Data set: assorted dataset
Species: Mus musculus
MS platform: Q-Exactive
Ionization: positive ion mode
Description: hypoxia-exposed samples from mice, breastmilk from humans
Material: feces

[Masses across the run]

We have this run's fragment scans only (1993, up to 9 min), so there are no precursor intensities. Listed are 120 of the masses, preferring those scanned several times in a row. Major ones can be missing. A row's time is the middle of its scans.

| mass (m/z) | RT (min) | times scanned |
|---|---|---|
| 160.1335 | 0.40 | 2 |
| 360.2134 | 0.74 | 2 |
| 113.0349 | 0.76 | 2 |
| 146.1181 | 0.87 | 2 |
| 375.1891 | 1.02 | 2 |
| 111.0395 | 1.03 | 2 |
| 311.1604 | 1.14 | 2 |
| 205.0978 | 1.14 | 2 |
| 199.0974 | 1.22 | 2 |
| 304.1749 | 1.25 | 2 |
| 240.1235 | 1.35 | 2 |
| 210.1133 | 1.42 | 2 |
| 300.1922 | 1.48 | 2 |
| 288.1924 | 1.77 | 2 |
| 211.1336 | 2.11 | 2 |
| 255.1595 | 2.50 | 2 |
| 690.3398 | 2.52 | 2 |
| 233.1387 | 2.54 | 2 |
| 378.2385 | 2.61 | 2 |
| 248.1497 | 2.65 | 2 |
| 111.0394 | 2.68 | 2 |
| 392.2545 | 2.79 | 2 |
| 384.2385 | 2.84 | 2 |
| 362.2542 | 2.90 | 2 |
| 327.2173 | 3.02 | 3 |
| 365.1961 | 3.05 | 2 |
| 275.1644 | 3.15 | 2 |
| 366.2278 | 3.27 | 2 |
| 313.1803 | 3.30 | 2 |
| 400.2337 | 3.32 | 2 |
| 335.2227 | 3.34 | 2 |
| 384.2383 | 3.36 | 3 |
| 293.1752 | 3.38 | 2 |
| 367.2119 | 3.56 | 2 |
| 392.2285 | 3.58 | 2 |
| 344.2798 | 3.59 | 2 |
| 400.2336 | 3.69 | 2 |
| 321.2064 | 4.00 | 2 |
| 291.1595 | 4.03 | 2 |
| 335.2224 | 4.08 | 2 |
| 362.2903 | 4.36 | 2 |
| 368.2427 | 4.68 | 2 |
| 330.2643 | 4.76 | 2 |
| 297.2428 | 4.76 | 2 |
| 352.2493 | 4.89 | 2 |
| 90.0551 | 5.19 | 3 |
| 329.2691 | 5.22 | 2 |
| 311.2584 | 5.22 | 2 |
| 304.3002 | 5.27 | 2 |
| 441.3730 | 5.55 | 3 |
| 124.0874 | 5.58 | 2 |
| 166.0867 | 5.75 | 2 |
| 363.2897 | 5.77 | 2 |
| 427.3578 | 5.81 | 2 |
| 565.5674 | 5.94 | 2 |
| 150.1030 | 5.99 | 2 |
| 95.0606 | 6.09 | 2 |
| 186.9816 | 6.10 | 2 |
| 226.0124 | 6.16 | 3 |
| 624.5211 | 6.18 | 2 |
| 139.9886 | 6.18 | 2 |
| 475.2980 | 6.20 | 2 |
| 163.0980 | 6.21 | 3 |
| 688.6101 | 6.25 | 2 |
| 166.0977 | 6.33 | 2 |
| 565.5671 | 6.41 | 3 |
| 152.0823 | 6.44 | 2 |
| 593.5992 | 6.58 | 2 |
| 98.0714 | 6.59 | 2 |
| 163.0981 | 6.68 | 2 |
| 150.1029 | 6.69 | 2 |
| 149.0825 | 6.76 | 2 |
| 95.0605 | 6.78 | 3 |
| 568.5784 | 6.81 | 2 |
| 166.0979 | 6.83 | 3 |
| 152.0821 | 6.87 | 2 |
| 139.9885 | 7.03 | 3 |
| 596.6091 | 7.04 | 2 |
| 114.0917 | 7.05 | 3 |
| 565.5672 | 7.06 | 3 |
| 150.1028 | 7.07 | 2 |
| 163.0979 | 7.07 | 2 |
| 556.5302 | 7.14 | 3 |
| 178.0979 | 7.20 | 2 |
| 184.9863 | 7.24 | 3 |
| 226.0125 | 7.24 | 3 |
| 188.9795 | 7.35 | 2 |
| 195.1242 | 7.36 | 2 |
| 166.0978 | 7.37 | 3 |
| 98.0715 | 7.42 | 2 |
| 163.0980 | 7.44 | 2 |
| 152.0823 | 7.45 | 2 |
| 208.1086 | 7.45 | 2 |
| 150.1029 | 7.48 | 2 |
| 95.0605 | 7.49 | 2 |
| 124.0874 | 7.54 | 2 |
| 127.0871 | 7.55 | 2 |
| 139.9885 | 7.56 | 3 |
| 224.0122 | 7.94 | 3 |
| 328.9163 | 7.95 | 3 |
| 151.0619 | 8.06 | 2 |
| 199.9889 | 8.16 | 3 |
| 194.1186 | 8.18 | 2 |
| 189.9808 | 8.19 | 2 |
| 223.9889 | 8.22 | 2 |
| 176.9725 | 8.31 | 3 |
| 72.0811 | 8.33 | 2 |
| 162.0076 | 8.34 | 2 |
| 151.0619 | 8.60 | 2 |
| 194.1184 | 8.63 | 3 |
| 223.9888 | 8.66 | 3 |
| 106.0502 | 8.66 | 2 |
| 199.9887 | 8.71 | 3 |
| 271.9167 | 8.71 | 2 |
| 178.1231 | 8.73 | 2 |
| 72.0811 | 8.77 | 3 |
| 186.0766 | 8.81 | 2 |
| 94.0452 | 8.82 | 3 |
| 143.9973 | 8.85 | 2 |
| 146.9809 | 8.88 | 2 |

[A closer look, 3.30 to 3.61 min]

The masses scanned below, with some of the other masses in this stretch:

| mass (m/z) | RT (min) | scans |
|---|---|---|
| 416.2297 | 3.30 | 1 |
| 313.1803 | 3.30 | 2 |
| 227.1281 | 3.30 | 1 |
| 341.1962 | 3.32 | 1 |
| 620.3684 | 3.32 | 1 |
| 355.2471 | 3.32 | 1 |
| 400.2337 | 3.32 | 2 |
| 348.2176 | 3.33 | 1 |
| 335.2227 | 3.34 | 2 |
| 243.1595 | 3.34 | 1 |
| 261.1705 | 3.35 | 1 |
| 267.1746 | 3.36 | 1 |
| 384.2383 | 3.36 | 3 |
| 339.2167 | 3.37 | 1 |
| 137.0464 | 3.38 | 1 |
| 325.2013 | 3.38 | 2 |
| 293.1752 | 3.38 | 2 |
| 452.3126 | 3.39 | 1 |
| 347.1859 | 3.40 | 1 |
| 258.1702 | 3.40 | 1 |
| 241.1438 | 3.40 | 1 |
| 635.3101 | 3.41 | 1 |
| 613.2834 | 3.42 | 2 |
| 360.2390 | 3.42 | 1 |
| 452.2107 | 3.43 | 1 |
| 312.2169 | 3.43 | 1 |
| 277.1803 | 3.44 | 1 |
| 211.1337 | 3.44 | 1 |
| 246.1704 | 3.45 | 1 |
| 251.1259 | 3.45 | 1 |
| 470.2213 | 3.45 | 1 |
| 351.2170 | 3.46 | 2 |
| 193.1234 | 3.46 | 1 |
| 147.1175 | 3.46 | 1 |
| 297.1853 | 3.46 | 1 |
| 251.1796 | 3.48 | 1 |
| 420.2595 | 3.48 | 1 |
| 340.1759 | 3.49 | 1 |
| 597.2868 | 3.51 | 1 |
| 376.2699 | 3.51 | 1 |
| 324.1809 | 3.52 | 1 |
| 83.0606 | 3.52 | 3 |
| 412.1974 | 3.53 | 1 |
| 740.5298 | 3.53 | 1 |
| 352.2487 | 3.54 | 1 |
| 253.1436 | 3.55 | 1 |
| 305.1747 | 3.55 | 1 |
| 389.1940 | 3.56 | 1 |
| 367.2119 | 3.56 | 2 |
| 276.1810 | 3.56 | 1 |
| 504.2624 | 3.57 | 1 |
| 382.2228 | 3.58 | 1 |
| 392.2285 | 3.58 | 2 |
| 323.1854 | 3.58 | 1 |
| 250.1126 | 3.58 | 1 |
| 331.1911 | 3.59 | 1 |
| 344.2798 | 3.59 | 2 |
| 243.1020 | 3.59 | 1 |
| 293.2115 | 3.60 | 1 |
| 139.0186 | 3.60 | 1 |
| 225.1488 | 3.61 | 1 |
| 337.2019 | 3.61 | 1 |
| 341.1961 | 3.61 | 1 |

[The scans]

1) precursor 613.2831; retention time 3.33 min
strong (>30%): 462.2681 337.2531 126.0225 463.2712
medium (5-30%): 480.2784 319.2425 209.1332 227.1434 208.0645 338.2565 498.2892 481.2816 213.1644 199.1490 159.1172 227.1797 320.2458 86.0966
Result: Assigned product ions: 227.1434 C16H19O+, 213.1644 C16H21+, 208.0645 C7H14NO4S+, 126.0225 C2H8NO3S+. The ion is C26H49N2O10S2+. Estimated probability 0.99. Likely class: Steroids and steroid derivatives.

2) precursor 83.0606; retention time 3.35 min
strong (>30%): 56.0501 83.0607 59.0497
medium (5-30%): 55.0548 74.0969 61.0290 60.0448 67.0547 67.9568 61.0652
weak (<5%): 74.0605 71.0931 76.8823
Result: Precursor loses HCN to 56.0501. Tentatively Fomepizole, Cc1cn[nH]c1 (C4H6N2, [M+H]+). Estimated probability 0.62. Likely class: Azoles.
Candidates for C4H6N2 [M+H]+, with the chance of each:
Fomepizole, Cc1cn[nH]c1: 62%
4-methylimidazole, Cc1cnc[nH]1: 6%
none of these: 32%

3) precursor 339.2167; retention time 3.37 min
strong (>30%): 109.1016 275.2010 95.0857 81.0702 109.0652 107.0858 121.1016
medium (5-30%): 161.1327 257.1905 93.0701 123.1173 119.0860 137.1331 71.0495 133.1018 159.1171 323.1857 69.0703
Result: Peaks explained: 275.2010 C18H27O2+, 109.1016 C8H13+. The ion is best explained as C19H31O5+.

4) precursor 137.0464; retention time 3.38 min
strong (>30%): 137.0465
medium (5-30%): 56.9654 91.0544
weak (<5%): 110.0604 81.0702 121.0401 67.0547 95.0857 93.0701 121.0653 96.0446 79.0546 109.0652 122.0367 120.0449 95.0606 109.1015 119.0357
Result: Precursor loses H2O to 119.0357. C5H5N4O+; most likely C5H4N4O as [M+H]+. No structure assigned.

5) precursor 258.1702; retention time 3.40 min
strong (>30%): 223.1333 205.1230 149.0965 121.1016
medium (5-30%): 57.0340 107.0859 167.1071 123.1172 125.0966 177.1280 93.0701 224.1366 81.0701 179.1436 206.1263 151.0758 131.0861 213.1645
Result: C13H24NO4+; most likely C13H20O4 as [M+NH4]+. No structure assigned. Estimated probability 0.99.

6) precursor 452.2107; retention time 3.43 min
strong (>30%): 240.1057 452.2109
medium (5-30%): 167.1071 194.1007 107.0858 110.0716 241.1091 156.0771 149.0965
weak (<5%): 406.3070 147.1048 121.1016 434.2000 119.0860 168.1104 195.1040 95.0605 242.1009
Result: Fragments with one fitting formula: 156.0771 C6H10N3O2+, 149.0965 C10H13O+, 110.0716 C5H8N3+, 107.0858 C8H11+.

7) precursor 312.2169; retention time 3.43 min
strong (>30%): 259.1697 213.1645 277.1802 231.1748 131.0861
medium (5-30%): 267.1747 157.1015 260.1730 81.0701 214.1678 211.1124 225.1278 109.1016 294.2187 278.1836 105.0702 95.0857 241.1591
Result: Precursor loses H2O + NH3 to 277.1802. Fragments: 259.1697 C17H23O2+, 213.1645 C16H21+. C17H30NO4+; most likely C17H26O4 as [M+NH4]+. No structure assigned. Estimated probability 0.81.

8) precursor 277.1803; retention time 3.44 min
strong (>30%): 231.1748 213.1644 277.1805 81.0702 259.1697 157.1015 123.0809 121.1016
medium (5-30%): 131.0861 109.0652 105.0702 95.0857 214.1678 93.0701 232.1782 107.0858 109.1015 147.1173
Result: Elutes with scan 7, and the two masses fit one molecule, C17H26O4, as [M+NH4]+ there and [M+H-H2O]+ here. So this ion is probably C17H25O3+.

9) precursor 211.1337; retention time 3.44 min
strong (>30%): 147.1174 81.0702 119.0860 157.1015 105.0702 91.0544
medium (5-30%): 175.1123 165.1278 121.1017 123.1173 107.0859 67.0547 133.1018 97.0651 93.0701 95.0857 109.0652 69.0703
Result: Assigned ions: 147.1174 C11H15+, 119.0860 C9H11+, 81.0702 C6H9+. The ion is C12H19O3+. Estimated probability 1.00.

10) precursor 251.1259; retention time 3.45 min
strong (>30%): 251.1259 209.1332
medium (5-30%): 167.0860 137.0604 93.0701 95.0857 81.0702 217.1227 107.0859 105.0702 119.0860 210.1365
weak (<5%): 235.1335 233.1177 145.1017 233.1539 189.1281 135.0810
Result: The ion is C12H20NaO4+. This ion alone may not settle the call. Estimated probability 0.98.

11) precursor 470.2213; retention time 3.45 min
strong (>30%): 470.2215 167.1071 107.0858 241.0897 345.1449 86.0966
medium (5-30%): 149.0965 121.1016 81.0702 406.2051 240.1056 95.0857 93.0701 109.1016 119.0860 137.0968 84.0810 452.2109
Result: Precursor loses H2O to 452.2109, CH2O2 + H2O to 406.2051. Ion formula probably C23H36NO7S+. Estimated probability 0.53.

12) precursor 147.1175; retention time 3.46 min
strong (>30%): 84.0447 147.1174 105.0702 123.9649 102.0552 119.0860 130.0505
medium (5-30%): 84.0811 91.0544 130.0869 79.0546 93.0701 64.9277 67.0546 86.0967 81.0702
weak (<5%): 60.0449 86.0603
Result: Precursor loses C2H4 to 119.0860, C3H6 to 105.0702, C4H8 to 91.0544. Fragments with one fitting formula: 119.0860 C9H11+, 105.0702 C8H9+, 93.0701 C7H9+, 91.0544 C7H7+, 79.0546 C6H7+.

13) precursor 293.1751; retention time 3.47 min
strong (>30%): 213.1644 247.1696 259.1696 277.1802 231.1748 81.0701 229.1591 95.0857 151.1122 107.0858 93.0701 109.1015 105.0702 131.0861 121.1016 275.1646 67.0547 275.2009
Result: Fragment formulas: 247.1696 C16H23O2+, 231.1748 C16H23O+, 213.1644 C16H21+, 81.0701 C6H9+. The ion is C17H25O4+. Estimated probability 0.99.

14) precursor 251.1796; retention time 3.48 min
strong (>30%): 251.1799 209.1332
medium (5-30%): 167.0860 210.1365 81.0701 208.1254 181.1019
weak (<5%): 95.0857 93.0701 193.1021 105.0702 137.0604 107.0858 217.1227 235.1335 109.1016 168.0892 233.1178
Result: Precursor loses C3H6 to 209.1332. Ion formula probably C19H23+. This spectrum alone may not be enough to confirm it. Estimated probability 0.68.

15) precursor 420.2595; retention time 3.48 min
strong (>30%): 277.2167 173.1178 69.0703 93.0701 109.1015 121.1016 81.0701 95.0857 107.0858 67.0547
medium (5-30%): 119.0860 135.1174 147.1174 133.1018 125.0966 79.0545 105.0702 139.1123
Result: Peaks explained: 277.2167 C18H29O2+, 173.1178 C9H17O3+, 93.0701 C7H9+, 69.0703 C5H9+. C20H38NO8+; most likely C20H34O8 as [M+NH4]+. No structure assigned. Estimated probability 0.83.
Candidates for C20H34O8 [M+NH4]+, with the chance of each:
5S-HETE di-endoperoxide, CCCCCC(O)CCC1OOC(C=CC(O)CCCC(=O)O)C2CC1OO2: 14%
none of these: 86%

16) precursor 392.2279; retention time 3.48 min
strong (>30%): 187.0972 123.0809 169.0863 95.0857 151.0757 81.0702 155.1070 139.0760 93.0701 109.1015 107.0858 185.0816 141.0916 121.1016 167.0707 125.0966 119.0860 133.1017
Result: Assigned product ions: 187.0972 C9H15O4+, 123.0809 C8H11O+. C18H34NO8+; most likely C18H30O8 as [M+NH4]+. No structure assigned. Estimated probability 0.82.
Candidates for C18H30O8 [M+NH4]+, with the chance of each:
9-(8-carboxyoctanoylperoxy)-9-oxononanoic acid, O=C(O)CCCCCCCC(=O)OOC(=O)CCCCCCCC(=O)O: 14%
none of these: 86%

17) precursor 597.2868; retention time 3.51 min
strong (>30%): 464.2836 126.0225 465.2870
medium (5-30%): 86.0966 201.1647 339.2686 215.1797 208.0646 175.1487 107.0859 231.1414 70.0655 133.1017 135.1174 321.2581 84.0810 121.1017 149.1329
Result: Fragment formulas: 339.2686 C24H35O+, 201.1647 C15H21+, 126.0225 C2H8NO3S+, 86.0966 C5H12N+. The ion is C26H49N2O9S2+. Estimated probability 0.99. Likely class: Steroids and steroid derivatives.

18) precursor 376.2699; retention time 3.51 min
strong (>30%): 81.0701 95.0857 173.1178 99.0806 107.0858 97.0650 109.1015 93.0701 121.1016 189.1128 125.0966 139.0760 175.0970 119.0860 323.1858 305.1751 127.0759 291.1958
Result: Assigned ions: 173.1178 C9H17O3+, 99.0806 C6H11O+, 95.0857 C7H11+, 81.0701 C6H9+. C19H38NO6+; most likely C19H34O6 as [M+NH4]+. No structure assigned. Estimated probability 0.95.

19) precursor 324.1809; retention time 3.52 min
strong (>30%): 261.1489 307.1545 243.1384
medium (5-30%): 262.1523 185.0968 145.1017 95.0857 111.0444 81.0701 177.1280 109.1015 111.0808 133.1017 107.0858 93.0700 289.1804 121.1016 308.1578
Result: Peaks explained: 307.1545 C17H23O5+, 261.1489 C16H21O3+, 243.1384 C16H19O2+, 145.1017 C11H13+, 111.0444 C6H7O2+, 95.0857 C7H11+. C17H26NO5+; most likely C17H22O5 as [M+NH4]+. No structure assigned. Estimated probability 0.93.
Candidates for C17H22O5 [M+NH4]+, with the chance of each:
Tenulin, CC1CC2OC(=O)C3(C)C2C(OC3(C)O)C2(C)C(=O)C=CC12: 40%
none of these: 60%

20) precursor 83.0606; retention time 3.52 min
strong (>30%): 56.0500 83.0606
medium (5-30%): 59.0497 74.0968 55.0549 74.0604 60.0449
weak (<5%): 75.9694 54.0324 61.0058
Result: Precursor loses HCN to 56.0500. Tentatively Fomepizole, Cc1cn[nH]c1 (C4H6N2, [M+H]+). Estimated probability 0.61. Likely class: Azoles.
Candidates for C4H6N2 [M+H]+, with the chance of each:
Fomepizole, Cc1cn[nH]c1: 61%
4-methylimidazole, Cc1cnc[nH]1: 6%
none of these: 33%

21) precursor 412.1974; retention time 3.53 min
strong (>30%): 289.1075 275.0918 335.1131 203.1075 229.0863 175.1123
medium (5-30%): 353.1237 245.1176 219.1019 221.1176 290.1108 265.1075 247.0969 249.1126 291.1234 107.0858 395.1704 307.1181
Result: Precursor loses NH3 to 395.1704, C3H9N to 353.1237. Ion formula probably C20H30NO8+. This spectrum alone may not be enough to confirm it. Estimated probability 0.56.

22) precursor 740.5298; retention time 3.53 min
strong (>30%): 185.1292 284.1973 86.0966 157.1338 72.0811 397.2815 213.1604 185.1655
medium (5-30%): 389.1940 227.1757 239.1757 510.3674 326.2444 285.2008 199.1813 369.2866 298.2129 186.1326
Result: C37H70N7O8+; most likely C37H69N7O8 as [M+H]+. No structure assigned. Estimated probability 0.99. Likely class: Carboxylic acids and derivatives.

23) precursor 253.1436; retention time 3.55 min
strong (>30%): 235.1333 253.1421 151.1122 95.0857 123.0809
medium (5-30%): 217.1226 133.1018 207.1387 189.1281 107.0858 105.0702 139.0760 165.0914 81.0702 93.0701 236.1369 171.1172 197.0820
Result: Fragments: 235.1333 C14H19O3+, 151.1122 C10H15O+, 95.0857 C7H11+. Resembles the [M+H]+ spectrum of 3a-hydroxy-3,5a,9-trimethyl-2H,3H,3aH,4H,5H,5aH,6H,7H,8H,9bH-naphtho[1,2-b]furan-2-one (CC1=C2C3OC(=O)C(C)C3(O)CCC2(C)CCC1, m/z 251.1642); the precursor differs by +O -CH2. Ion C14H21O4+, neutral C14H20O4. The link is tentative.

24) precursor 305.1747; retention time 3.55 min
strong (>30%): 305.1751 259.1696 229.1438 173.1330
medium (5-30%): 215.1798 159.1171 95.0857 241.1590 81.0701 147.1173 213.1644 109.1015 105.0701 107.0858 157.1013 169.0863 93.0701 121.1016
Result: Fragment formulas: 259.1696 C17H23O2+, 229.1438 C12H21O4+, 215.1798 C16H23+, 173.1330 C13H17+. The ion is C18H25O4+. Estimated probability 1.00.

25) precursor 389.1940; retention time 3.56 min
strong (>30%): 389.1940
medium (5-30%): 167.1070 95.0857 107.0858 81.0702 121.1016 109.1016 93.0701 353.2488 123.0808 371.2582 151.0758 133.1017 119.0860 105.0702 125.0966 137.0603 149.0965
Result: Fragment formulas: 167.1070 C10H15O2+, 109.1016 C8H13+, 107.0858 C8H11+, 95.0857 C7H11+, 93.0701 C7H9+, 81.0702 C6H9+. C20H30NaO6+; most likely C20H30O6 as [M+Na]+. No structure assigned. Estimated probability 0.95. Likely class: Prenol lipids.

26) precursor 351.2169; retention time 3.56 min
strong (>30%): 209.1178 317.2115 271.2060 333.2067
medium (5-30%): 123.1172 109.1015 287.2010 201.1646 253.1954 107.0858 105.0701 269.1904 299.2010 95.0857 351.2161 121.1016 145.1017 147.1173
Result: Precursor loses H2O to 333.2067, CH2O2 + H2O to 287.2010. Ion formula probably C20H31O5+. This scan alone may not settle the call. Estimated probability 0.89.

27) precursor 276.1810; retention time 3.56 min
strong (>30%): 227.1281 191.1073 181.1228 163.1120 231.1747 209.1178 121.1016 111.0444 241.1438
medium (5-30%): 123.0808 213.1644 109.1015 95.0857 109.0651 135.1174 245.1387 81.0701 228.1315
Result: Assigned ions: 227.1281 C12H19O4+, 209.1178 C12H17O3+, 191.1073 C12H15O2+, 181.1228 C11H17O2+, 163.1120 C11H15O+, 111.0444 C6H7O2+. The ion is C13H26NO5+. Estimated probability 1.00.

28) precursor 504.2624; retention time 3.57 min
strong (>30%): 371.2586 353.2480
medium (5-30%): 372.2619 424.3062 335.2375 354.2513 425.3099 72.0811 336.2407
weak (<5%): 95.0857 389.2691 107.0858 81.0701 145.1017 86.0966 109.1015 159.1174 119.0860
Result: Precursor loses SO3 to 424.3062. Fragments: 424.3062 C24H42NO5+, 107.0858 C8H11+, 95.0857 C7H11+, 81.0701 C6H9+. Ion formula probably C24H42NO8S+.

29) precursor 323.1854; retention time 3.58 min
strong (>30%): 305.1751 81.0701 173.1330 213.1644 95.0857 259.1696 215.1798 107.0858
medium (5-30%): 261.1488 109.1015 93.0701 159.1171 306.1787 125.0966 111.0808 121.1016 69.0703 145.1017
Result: Fragments: 305.1751 C18H25O4+, 259.1696 C17H23O2+, 213.1644 C16H21+, 173.1330 C13H17+, 95.0857 C7H11+, 81.0701 C6H9+. The ion is C18H27O5+. Estimated probability 0.96.

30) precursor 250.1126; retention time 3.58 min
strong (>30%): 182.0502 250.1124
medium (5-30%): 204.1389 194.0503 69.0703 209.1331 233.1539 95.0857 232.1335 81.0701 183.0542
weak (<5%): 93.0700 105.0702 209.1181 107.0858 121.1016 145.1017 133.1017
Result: Precursor loses C4H8 to 194.0503, C5H8 to 182.0502. Assigned product ions: 194.0503 C7H8N5S+, 182.0502 C6H8N5S+. Tentatively N-(3-methylbut-2-enyl)-2-methylsulfanyl-7H-purin-6-amine, CSc1nc(NCC=C(C)C)c2[nH]cnc2n1 (C11H15N5S, [M+H]+). Estimated probability 0.64.
Candidates for C11H15N5S [M+H]+, with the chance of each:
N-(3-methylbut-2-enyl)-2-methylsulfanyl-7H-purin-6-amine, CSc1nc(NCC=C(C)C)c2[nH]cnc2n1: 64%
none of these: 36%

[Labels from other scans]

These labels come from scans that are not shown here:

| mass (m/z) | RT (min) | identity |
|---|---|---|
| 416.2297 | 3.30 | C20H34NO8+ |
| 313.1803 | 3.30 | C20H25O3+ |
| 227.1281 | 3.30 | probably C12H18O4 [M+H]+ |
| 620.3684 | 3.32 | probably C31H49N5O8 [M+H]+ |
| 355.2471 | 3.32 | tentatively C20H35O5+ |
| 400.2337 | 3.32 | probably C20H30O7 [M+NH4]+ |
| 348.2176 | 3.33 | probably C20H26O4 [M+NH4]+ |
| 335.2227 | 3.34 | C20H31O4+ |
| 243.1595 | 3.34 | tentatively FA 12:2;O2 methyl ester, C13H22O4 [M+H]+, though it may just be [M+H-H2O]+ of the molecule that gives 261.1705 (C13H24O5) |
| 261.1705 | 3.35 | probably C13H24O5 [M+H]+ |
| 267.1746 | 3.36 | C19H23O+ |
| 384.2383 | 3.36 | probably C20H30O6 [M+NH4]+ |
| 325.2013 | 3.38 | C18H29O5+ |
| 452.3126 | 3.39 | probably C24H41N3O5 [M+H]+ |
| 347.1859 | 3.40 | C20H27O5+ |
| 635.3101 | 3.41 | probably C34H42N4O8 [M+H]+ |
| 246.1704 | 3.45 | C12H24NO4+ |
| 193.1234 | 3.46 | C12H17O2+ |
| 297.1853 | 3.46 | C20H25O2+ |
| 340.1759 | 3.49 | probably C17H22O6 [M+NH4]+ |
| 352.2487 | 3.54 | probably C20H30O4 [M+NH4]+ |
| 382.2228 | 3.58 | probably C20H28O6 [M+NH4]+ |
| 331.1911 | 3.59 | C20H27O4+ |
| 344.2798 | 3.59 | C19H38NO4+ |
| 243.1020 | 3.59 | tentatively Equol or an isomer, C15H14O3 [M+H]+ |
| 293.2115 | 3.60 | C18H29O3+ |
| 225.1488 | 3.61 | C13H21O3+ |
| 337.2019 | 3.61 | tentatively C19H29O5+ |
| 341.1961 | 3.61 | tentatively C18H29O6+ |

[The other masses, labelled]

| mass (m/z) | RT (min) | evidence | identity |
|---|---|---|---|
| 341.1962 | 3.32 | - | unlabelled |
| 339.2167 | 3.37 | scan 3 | C19H31O5+ |
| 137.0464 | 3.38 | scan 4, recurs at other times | probably C5H4N4O [M+H]+ (perhaps background, or a peak's tail) |
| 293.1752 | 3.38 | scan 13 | C17H25O4+ |
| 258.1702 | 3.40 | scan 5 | probably C13H20O4 [M+NH4]+ |
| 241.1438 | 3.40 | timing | probably [M+H]+ of the molecule that gives 258.1702 (C13H20O4) |
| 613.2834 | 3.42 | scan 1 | C26H49N2O10S2+ |
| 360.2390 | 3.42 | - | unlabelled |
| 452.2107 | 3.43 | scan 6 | unlabelled |
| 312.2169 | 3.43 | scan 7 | probably C17H26O4 [M+NH4]+ |
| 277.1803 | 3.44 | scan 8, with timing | probably [M+H-H2O]+ of the molecule that gives 312.2169 (C17H26O4) |
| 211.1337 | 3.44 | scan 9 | C12H19O3+ |
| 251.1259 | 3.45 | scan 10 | probably C12H20NaO4+ |
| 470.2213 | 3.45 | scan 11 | tentatively C23H36NO7S+ |
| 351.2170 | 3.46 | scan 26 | tentatively C20H31O5+ |
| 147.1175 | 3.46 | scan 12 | unlabelled |
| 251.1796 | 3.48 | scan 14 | tentatively C19H23+ |
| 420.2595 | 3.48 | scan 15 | probably C20H34O8 [M+NH4]+ |
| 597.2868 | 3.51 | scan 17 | C26H49N2O9S2+ |
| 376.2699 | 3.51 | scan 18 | probably C19H34O6 [M+NH4]+ |
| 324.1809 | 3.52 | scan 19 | probably C17H22O5 [M+NH4]+ |
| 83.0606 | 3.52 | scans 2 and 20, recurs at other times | tentatively Fomepizole, C4H6N2 [M+H]+ (perhaps background, or a peak's tail) |
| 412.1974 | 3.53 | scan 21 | tentatively C20H30NO8+ |
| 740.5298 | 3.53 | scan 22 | probably C37H69N7O8 [M+H]+ |
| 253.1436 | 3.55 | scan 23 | probably C14H20O4 [M+H]+ |
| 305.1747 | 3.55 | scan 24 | C18H25O4+ |
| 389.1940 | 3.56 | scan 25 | probably C20H30O6 [M+Na]+ |
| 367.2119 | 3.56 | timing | probably [M+H]+ of the molecule that gives 389.1940 (C20H30O6) |
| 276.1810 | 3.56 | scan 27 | C13H26NO5+ |
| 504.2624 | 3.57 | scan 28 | tentatively C24H42NO8S+ |
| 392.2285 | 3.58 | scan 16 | probably C18H30O8 [M+NH4]+ |
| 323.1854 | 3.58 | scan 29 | C18H27O5+ |
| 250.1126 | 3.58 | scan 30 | tentatively N-(3-methylbut-2-enyl)-2-methylsulfanyl-7H-purin-6-amine, C11H15N5S [M+H]+ |
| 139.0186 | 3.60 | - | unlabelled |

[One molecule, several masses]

- At 3.40 min, 2 masses probably come from one molecule, C13H20O4: 258.1702 [M+NH4]+ and 241.1438 [M+H]+.
- At 3.43 min, 2 masses probably come from one molecule, C17H26O4: 312.2169 [M+NH4]+ and 277.1803 [M+H-H2O]+.
- At 3.56 min, 2 masses probably come from one molecule, C20H30O6: 389.1940 [M+Na]+ and 367.2119 [M+H]+.